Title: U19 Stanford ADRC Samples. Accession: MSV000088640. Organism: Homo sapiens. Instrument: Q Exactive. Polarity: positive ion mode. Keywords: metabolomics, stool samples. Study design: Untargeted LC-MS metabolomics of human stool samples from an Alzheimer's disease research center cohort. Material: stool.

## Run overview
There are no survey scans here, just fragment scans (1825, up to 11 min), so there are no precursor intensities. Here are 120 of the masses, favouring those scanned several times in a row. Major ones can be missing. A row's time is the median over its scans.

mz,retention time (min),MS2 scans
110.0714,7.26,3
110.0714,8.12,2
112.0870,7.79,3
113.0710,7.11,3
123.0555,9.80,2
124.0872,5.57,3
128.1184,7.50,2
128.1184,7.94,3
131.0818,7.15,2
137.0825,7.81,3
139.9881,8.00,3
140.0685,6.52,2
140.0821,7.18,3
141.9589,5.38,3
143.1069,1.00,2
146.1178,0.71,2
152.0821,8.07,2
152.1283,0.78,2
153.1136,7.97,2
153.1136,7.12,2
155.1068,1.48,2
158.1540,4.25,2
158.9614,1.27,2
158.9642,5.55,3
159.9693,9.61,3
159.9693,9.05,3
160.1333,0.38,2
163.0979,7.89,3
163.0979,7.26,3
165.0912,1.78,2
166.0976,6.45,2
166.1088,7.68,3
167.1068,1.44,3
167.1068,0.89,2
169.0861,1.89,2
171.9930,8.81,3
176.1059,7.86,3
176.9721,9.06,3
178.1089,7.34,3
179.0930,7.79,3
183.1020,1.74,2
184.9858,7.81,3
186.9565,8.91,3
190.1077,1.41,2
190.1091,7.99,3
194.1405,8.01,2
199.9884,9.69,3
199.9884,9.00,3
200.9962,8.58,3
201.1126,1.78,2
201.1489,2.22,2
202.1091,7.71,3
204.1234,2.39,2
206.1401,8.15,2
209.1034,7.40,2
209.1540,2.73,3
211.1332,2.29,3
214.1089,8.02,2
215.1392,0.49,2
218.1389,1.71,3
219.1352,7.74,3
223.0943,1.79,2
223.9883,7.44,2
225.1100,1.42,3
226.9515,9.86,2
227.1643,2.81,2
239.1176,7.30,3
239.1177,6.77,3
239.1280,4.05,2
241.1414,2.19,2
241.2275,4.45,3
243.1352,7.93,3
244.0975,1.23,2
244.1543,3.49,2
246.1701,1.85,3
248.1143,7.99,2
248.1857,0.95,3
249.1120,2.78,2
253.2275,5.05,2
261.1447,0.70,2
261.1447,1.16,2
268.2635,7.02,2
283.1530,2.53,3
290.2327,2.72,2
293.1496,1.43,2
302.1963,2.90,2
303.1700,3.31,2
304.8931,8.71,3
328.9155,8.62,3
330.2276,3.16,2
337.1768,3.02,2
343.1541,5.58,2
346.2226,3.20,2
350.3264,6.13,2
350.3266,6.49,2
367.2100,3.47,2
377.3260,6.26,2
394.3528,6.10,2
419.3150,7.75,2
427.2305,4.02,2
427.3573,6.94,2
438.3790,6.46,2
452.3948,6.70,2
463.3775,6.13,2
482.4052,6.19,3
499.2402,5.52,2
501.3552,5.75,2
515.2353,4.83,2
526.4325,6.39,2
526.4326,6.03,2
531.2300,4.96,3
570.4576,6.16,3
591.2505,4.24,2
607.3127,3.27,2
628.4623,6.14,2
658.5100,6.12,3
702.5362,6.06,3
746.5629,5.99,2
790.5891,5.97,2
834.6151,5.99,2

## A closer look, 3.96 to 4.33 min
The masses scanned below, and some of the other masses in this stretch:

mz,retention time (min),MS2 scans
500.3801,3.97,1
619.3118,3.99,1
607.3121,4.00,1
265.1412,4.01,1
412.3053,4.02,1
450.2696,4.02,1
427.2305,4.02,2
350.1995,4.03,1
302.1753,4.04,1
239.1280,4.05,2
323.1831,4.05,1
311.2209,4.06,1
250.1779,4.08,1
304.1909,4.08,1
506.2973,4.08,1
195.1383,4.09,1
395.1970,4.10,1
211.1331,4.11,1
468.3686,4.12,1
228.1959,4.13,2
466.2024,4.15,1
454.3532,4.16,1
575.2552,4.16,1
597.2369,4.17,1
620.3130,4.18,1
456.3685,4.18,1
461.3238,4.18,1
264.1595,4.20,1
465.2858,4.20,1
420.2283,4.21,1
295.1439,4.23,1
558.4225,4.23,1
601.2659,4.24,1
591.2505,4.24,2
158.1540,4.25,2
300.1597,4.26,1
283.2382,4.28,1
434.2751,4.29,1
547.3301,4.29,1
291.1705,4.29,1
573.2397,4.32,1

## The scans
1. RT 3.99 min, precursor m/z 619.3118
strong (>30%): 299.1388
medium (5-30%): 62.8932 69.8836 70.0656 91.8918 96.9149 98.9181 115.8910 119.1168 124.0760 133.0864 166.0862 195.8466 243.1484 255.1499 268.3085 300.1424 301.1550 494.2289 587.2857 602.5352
Losses from the precursor: CH4O to 587.2857. Small ions: 133.0864 C6H13O3+, 124.0760 C7H10NO+, 70.0656 C4H8N+.

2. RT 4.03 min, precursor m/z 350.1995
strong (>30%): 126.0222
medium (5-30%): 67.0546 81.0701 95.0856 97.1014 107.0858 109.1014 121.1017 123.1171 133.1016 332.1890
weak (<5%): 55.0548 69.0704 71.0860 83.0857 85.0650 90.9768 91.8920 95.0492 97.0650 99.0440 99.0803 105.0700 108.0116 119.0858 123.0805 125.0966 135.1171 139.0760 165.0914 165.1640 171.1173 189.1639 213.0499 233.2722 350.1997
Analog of FA 15:1 amide of taurine; mass difference +1.9793, +O -CH2. Likely C16H31NO5S, observed as [M+H]+. Treat the relationship as a lead only.
Fragment ions: 55.0548: C4H7+ | 67.0546: C5H7+ | 69.0704: C5H9+ | 71.0860: C5H11+ | 81.0701: C6H9+ | 83.0857: C6H11+ | 85.0650: C5H9O+ | 95.0492: C6H7O+ | 95.0856: C7H11+ | 97.0650: C6H9O+ | 97.1014: C7H13+ | 99.0440: C5H7O2+ | 99.0803: C6H11O+ | 107.0858: C8H11+ | 108.0116: C2H6NO2S+ | 109.1014: C8H13+ | 121.1017: C9H13+ | 123.0805: C8H11O+ | 123.1171: C9H15+ | 125.0966: C8H13O+ | 126.0222: C2H8NO3S+ | 135.1171: C10H15+ | 350.1997: C16H32NO5S+ (precursor)

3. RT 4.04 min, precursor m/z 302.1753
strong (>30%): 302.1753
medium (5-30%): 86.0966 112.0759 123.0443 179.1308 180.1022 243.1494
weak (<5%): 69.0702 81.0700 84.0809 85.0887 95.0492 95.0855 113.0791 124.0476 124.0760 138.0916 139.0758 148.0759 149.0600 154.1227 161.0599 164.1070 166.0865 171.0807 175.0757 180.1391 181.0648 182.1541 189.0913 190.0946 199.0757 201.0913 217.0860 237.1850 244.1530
Ion C18H24NO3+, likely [M+H]+ of C18H23NO3; structure open. Confidence 0.93.
Fragment ions: 69.0702: C5H9+ | 81.0700: C6H9+ | 84.0809: C5H10N+ | 86.0966: C5H12N+ | 95.0492: C6H7O+ | 112.0759: C6H10NO+ | 123.0443: C7H7O2+ | 124.0760: C7H10NO+ | 138.0916: C8H12NO+ | 149.0600: C9H9O2+ | 161.0599: C10H9O2+ | 164.1070: C10H14NO+ | 166.0865: C9H12NO2+ | 171.0807: C12H11O+ | 175.0757: C11H11O2+ | 179.1308: C11H17NO+• | 180.1022: C10H14NO2+ | 180.1391: C11H18NO+ | 189.0913: C12H13O2+ | 199.0757: C13H11O2+ | 217.0860: C13H13O3+ (C5H11N lost) | 302.1753: C18H24NO3+ (precursor)
Chance of each structure for C18H23NO3 [M+H]+: O=C(C=CC=CCCc1ccc(O)c(O)c1)N1CCCCC1 (in silico) (0.22) | none of these (0.78)

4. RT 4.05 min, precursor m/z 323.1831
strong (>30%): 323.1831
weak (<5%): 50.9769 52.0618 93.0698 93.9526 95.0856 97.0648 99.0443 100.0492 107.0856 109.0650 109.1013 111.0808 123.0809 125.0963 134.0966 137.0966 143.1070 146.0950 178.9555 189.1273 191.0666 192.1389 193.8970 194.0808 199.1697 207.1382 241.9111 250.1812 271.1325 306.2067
Ion C16H28NaO5+, likely [M+Na]+ of C16H28O5; structure open. Another ion of the same compound would help confirm this. Confidence 0.91.
Fragment ions: 93.0698: C7H9+ | 95.0856: C7H11+ | 97.0648: C6H9O+ | 99.0443: C5H7O2+ | 107.0856: C8H11+ | 109.0650: C7H9O+ | 109.1013: C8H13+ | 111.0808: C7H11O+ | 123.0809: C8H11O+ | 125.0963: C8H13O+ | 137.0966: C9H13O+ | 143.1070: C8H15O2+ | 189.1273: C13H17O+ | 199.1697: C12H23O2+ | 207.1382: C13H19O2+ | 323.1831: C16H28NaO5+ (precursor)

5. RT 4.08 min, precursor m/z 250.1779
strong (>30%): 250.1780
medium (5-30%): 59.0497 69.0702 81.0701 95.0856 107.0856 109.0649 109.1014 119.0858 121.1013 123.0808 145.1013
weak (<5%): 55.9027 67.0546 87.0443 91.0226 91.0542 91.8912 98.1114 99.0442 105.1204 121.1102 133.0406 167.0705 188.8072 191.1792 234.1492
Ion formula C13H25NNaO2+; adduct and structure open. Another ion of the same compound would help confirm this. Confidence 0.96.
Fragment ions: 59.0497: C3H7O+ | 67.0546: C5H7+ | 69.0702: C5H9+ | 81.0701: C6H9+ | 87.0443: C4H7O2+ | 91.0542: C7H7+ | 95.0856: C7H11+ | 99.0442: C5H7O2+ | 107.0856: C8H11+ | 109.0649: C7H9O+ | 109.1014: C8H13+ | 119.0858: C9H11+ | 121.1013: C9H13+ | 123.0808: C8H11O+ | 145.1013: C11H13+ | 250.1780: C13H25NNaO2+ (precursor)

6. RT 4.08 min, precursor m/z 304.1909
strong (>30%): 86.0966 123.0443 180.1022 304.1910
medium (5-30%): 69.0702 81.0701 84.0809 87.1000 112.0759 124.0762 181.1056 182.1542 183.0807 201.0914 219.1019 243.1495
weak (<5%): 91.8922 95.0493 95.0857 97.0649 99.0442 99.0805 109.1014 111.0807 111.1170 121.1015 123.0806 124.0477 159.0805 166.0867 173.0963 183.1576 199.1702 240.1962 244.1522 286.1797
Ion formula C18H26NO3+; adduct and structure open. Confidence 1.00.
Fragment ions: 69.0702: C5H9+ | 81.0701: C6H9+ | 84.0809: C5H10N+ | 86.0966: C5H12N+ | 95.0493: C6H7O+ | 95.0857: C7H11+ | 97.0649: C6H9O+ | 112.0759: C6H10NO+ | 123.0443: C7H7O2+ | 124.0762: C7H10NO+ | 173.0963: C12H13O+ | 180.1022: C10H14NO2+ | 182.1542: C11H20NO+ | 201.0914: C13H13O2+ | 219.1019: C13H15O3+ (C5H11N lost) | 304.1910: C18H26NO3+ (precursor)

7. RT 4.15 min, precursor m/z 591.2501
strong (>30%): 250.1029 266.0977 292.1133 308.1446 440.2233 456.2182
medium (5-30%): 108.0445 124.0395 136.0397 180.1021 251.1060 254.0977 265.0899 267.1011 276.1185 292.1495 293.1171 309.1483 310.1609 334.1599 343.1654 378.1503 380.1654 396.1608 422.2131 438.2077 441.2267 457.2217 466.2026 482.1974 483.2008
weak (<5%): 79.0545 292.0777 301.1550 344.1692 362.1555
Ion C33H36FN2O7+, likely [M+H]+ of C33H35FN2O7; structure open. Confidence 0.99. Class: Pyrroles.
Fragment ions: 79.0545: C6H7+ | 108.0445: C6H6NO+ | 124.0395: C6H6NO2+ | 180.1021: C10H14NO2+ | 250.1029: C17H13FN+ | 276.1185: C19H15FN+ | 292.0777: C18H11FNO2+ | 292.1495: C20H19FN+ | 310.1609: C20H21FNO+

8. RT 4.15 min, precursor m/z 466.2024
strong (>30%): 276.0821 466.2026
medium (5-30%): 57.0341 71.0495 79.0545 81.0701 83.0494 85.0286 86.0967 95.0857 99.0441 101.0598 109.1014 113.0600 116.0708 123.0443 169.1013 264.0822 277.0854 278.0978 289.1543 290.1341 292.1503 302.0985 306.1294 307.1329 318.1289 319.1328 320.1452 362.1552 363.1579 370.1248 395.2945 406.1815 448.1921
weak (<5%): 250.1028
Ion C27H29FNO5+, likely [M+H]+ of C27H28FNO5; structure open. Confidence 0.90.
Fragment ions: 57.0341: C3H5O+ | 71.0495: C4H7O+ | 81.0701: C6H9+ | 83.0494: C5H7O+ | 85.0286: C4H5O2+ | 86.0967: C5H12N+ | 95.0857: C7H11+ | 99.0441: C5H7O2+ | 101.0598: C5H9O2+ | 109.1014: C8H13+ | 113.0600: C6H9O2+ | 116.0708: C5H10NO2+ | 123.0443: C7H7O2+ | 169.1013: C13H13+ | 250.1028: C17H13FN+ | 264.0822: C17H11FNO+ | 276.0821: C18H11FNO+ | 278.0978: C18H13FNO+ | 290.1341: C20H17FN+ | 292.1503: C20H19FN+ | 302.0985: C20H13FNO+ | 306.1294: C20H17FNO+ | 320.1452: C21H19FNO+ | 370.1248: C24H17FNO2+ | 406.1815: C25H25FNO3+ (C2H4O2 lost) | 448.1921: C27H27FNO4+ (H2O lost) | 466.2026: C27H29FNO5+ (precursor)
Chance of each structure: CC(C)c1c(C(=O)O)c(-c2ccccc2)c(-c2ccc(F)cc2)n1CCC1CC(O)CC(=O)O1 as [M+H]+ (0.08) | CC(C)n1c(CCC2CC(O)CC(=O)O2)c(-c2ccc(F)cc2)c(-c2ccccc2)c1C(=O)O as [M+H]+ (0.07) | CC(C)c1c2c(c(-c3ccc(F)cc3)n1CCC(O)CC(O)CC(=O)O)-c1ccccc1C2=O as [M+H]+ (in silico) (0.07) | CC(C)c1c(C(=O)O)c(-c2ccccc2)c(-c2ccc(F)cc2)n1CCC(O)CC(O)CC(=O)O as [M+H-H2O]+ (0.04) | none of these (0.74)

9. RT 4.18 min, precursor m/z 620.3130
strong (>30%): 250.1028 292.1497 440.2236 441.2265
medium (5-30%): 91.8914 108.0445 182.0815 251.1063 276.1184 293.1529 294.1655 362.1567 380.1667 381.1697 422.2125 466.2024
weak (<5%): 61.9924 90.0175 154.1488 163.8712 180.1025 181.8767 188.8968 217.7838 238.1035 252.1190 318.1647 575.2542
Ion C35H43FN3O6+, likely [M+NH4]+ of C35H39FN2O6; structure open. Confidence 0.93. Class: Pyrroles.
Fragment ions: 108.0445: C6H6NO+ | 182.0815: C9H12NO3+ | 318.1647: C22H21FN+ | 362.1567: C23H21FNO2+ | 466.2024: C27H29FNO5+ | 575.2542: C33H36FN2O6+ (C2H7N lost)
Chance of each structure for C35H39FN2O6 [M+NH4]+: CC(C)c1c(C(=O)Nc2ccc(CCO)cc2)c(-c2ccccc2)c(-c2ccc(F)cc2)n1CCC(O)CC(O)CC(=O)O (0.29) | CCOc1ccc(NC(=O)c2c(-c3ccccc3)c(-c3ccc(F)cc3)n(CCC(O)CC(O)CC(=O)O)c2C(C)C)cc1 (0.22) | CC(C)c1c(C(=O)Nc2ccc(C(C)O)cc2)c(-c2ccccc2)c(-c2ccc(F)cc2)n1CCC(O)CC(O)CC(=O)O (0.10) | none of these (0.39)

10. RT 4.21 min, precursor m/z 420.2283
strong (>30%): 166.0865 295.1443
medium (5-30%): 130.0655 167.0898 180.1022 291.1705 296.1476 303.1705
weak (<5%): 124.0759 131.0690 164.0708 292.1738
Tentative composition C25H30N3O3+. Confidence 0.61.
Fragment ions: 130.0655: C9H8N+ | 166.0865: C9H12NO2+ | 180.1022: C10H14NO2+ | 291.1705: C16H23N2O3+ | 295.1443: C18H19N2O2+ | 303.1705: C17H23N2O3+

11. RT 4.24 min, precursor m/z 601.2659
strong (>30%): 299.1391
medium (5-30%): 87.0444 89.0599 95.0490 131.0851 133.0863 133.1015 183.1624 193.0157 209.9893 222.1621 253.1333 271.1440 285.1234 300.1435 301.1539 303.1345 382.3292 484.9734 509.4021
Ion C33H37N4O7+, likely [M+H]+ of C33H36N4O7; structure open. Confidence 0.89. Class: Tetrapyrroles and derivatives.
Fragment ions: 87.0444: C4H7O2+ | 95.0490: C6H7O+ | 131.0851: C10H11+ | 133.1015: C10H13+ | 253.1333: C16H17N2O+ | 271.1440: C16H19N2O2+ | 285.1234: C16H17N2O3+ | 299.1391: C17H19N2O3+ | 301.1539: C17H21N2O3+ | 303.1345: C16H19N2O4+

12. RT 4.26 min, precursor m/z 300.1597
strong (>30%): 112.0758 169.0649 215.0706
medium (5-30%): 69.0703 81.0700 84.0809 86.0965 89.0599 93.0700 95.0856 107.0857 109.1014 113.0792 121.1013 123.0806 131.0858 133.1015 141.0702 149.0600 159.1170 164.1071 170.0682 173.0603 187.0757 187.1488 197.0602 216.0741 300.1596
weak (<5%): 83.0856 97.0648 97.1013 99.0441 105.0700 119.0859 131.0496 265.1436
Ion C18H22NO3+, likely [M+H]+ of C18H21NO3; structure open. Confidence 0.97.
Fragment ions: 69.0703: C5H9+ | 81.0700: C6H9+ | 84.0809: C5H10N+ | 86.0965: C5H12N+ | 93.0700: C7H9+ | 95.0856: C7H11+ | 97.1013: C7H13+ | 99.0441: C5H7O2+ | 105.0700: C8H9+ | 107.0857: C8H11+ | 109.1014: C8H13+ | 112.0758: C6H10NO+ | 119.0859: C9H11+ | 121.1013: C9H13+ | 123.0806: C8H11O+ | 131.0858: C10H11+ | 133.1015: C10H13+ | 141.0702: C11H9+ | 149.0600: C9H9O2+ | 159.1170: C12H15+ | 164.1071: C10H14NO+ | 169.0649: C12H9O+ | 173.0603: C11H9O2+ | 187.0757: C12H11O2+ | 187.1488: C14H19+ | 197.0602: C13H9O2+ | 215.0706: C13H11O3+ (C5H11N lost) | 300.1596: C18H22NO3+ (precursor)
Chance of each structure for C18H21NO3 [M+H]+: O=C(C=CC=CC=Cc1ccc(O)c(O)c1)N1CCCCC1 (0.45) | O=C(CC=CC=Cc1ccc2c(c1)OCO2)N1CCCCC1 (0.09) | none of these (0.46)

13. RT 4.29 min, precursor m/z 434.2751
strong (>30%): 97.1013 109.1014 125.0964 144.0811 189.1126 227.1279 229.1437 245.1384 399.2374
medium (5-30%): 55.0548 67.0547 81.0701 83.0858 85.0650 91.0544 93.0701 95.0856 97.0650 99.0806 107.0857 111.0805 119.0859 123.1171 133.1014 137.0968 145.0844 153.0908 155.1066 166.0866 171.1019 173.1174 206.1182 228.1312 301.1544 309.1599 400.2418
Ion formula C21H40NO8+; adduct and structure open. Confidence 0.99.
Fragment ions: 55.0548: C4H7+ | 67.0547: C5H7+ | 81.0701: C6H9+ | 83.0858: C6H11+ | 85.0650: C5H9O+ | 91.0544: C7H7+ | 93.0701: C7H9+ | 95.0856: C7H11+ | 97.0650: C6H9O+ | 97.1013: C7H13+ | 99.0806: C6H11O+ | 107.0857: C8H11+ | 109.1014: C8H13+ | 111.0805: C7H11O+ | 119.0859: C9H11+ | 123.1171: C9H15+ | 125.0964: C8H13O+ | 133.1014: C10H13+ | 137.0968: C9H13O+ | 153.0908: C9H13O2+ | 155.1066: C9H15O2+ | 166.0866: C9H12NO2+ | 171.1019: C9H15O3+ | 173.1174: C9H17O3+ | 189.1126: C9H17O4+ | 206.1182: C12H16NO2+ | 227.1279: C12H19O4+ | 229.1437: C12H21O4+ | 245.1384: C12H21O5+ | 399.2374: C21H35O7+ (H2O + NH3 lost)

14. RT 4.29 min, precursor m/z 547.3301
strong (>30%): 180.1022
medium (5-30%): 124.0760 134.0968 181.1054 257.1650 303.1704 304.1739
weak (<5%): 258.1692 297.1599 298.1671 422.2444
Tentative composition C32H43N4O4+. Confidence 0.58.
Fragment ions: 124.0760: C7H10NO+ | 134.0968: C9H12N+ | 180.1022: C10H14NO2+ | 257.1650: C16H21N2O+ | 303.1704: C17H23N2O3+

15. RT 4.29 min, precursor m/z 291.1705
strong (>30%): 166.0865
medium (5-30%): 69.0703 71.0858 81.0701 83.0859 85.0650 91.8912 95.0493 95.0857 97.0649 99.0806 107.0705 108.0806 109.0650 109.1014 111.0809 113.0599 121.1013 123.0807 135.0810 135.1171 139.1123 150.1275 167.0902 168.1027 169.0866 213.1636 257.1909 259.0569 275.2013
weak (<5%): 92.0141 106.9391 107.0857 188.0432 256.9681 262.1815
Ion C16H23N2O3+, likely [M+H]+ of C16H22N2O3; structure open. Confidence 0.81.
Fragment ions: 69.0703: C5H9+ | 71.0858: C5H11+ | 81.0701: C6H9+ | 83.0859: C6H11+ | 85.0650: C5H9O+ | 95.0493: C6H7O+ | 95.0857: C7H11+ | 97.0649: C6H9O+ | 99.0806: C6H11O+ | 107.0705: C4H11O3+ | 107.0857: C8H11+ | 108.0806: C7H10N+ | 109.0650: C7H9O+ | 109.1014: C8H13+ | 111.0809: C7H11O+ | 113.0599: C6H9O2+ | 121.1013: C9H13+ | 123.0807: C8H11O+ | 135.0810: C9H11O+ | 135.1171: C10H15+ | 139.1123: C9H15O+ | 150.1275: C10H16N+ | 166.0865: C9H12NO2+ | 168.1027: C9H14NO2+ | 169.0866: C9H13O3+

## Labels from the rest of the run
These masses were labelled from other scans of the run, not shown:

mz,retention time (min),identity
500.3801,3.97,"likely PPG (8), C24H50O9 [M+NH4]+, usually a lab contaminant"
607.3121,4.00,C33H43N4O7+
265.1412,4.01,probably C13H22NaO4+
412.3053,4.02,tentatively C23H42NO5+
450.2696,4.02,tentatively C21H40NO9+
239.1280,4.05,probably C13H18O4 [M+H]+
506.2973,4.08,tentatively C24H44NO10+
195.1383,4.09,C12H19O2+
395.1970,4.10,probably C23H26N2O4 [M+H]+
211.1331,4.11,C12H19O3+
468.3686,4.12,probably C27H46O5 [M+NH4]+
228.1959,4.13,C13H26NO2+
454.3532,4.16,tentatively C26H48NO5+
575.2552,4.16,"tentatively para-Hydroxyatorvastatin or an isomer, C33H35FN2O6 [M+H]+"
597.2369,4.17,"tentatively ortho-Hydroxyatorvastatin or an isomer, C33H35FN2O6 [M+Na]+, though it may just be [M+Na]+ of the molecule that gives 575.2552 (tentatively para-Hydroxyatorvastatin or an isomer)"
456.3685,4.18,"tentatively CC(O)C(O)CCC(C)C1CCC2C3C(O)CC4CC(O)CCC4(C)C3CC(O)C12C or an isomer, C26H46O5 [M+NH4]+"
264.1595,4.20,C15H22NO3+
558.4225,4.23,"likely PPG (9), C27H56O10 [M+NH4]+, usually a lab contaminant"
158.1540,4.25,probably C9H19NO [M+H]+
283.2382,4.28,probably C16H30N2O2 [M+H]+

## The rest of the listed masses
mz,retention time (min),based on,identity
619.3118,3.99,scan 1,unknown
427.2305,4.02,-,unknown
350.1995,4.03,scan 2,probably C16H31NO5S [M+H]+
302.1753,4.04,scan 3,probably C18H23NO3 [M+H]+
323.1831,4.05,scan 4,probably C16H28O5 [M+Na]+
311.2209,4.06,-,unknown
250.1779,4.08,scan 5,probably C13H25NNaO2+
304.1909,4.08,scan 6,C18H26NO3+
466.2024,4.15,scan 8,probably C27H28FNO5 [M+H]+
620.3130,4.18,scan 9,probably C35H39FN2O6 [M+NH4]+
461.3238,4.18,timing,probably [M+Na]+ of the molecule that gives 456.3685 (C26H46O5)
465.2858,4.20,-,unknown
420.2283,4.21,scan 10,tentatively C25H30N3O3+
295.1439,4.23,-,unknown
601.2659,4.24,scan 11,probably C33H36N4O7 [M+H]+
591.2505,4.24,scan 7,probably C33H35FN2O7 [M+H]+
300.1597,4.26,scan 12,probably C18H21NO3 [M+H]+
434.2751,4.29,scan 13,C21H40NO8+
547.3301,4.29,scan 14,tentatively C32H43N4O4+
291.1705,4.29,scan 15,probably C16H22N2O3 [M+H]+
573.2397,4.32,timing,probably [M+H-H2O]+ of the molecule that gives 591.2505 (C33H35FN2O7)

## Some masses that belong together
- At 4.18 min, 2 masses probably come from one molecule, tentatively CC(O)C(O)CCC(C)C1CCC2C3C(O)CC4CC(O)CCC4(C)C3CC(O)C12C or an isomer (C26H46O5): 456.3685 [M+NH4]+ and 461.3238 [M+Na]+.
- At 4.24 min, 2 masses probably come from one molecule, C33H35FN2O7: 591.2505 [M+H]+ and 573.2397 [M+H-H2O]+.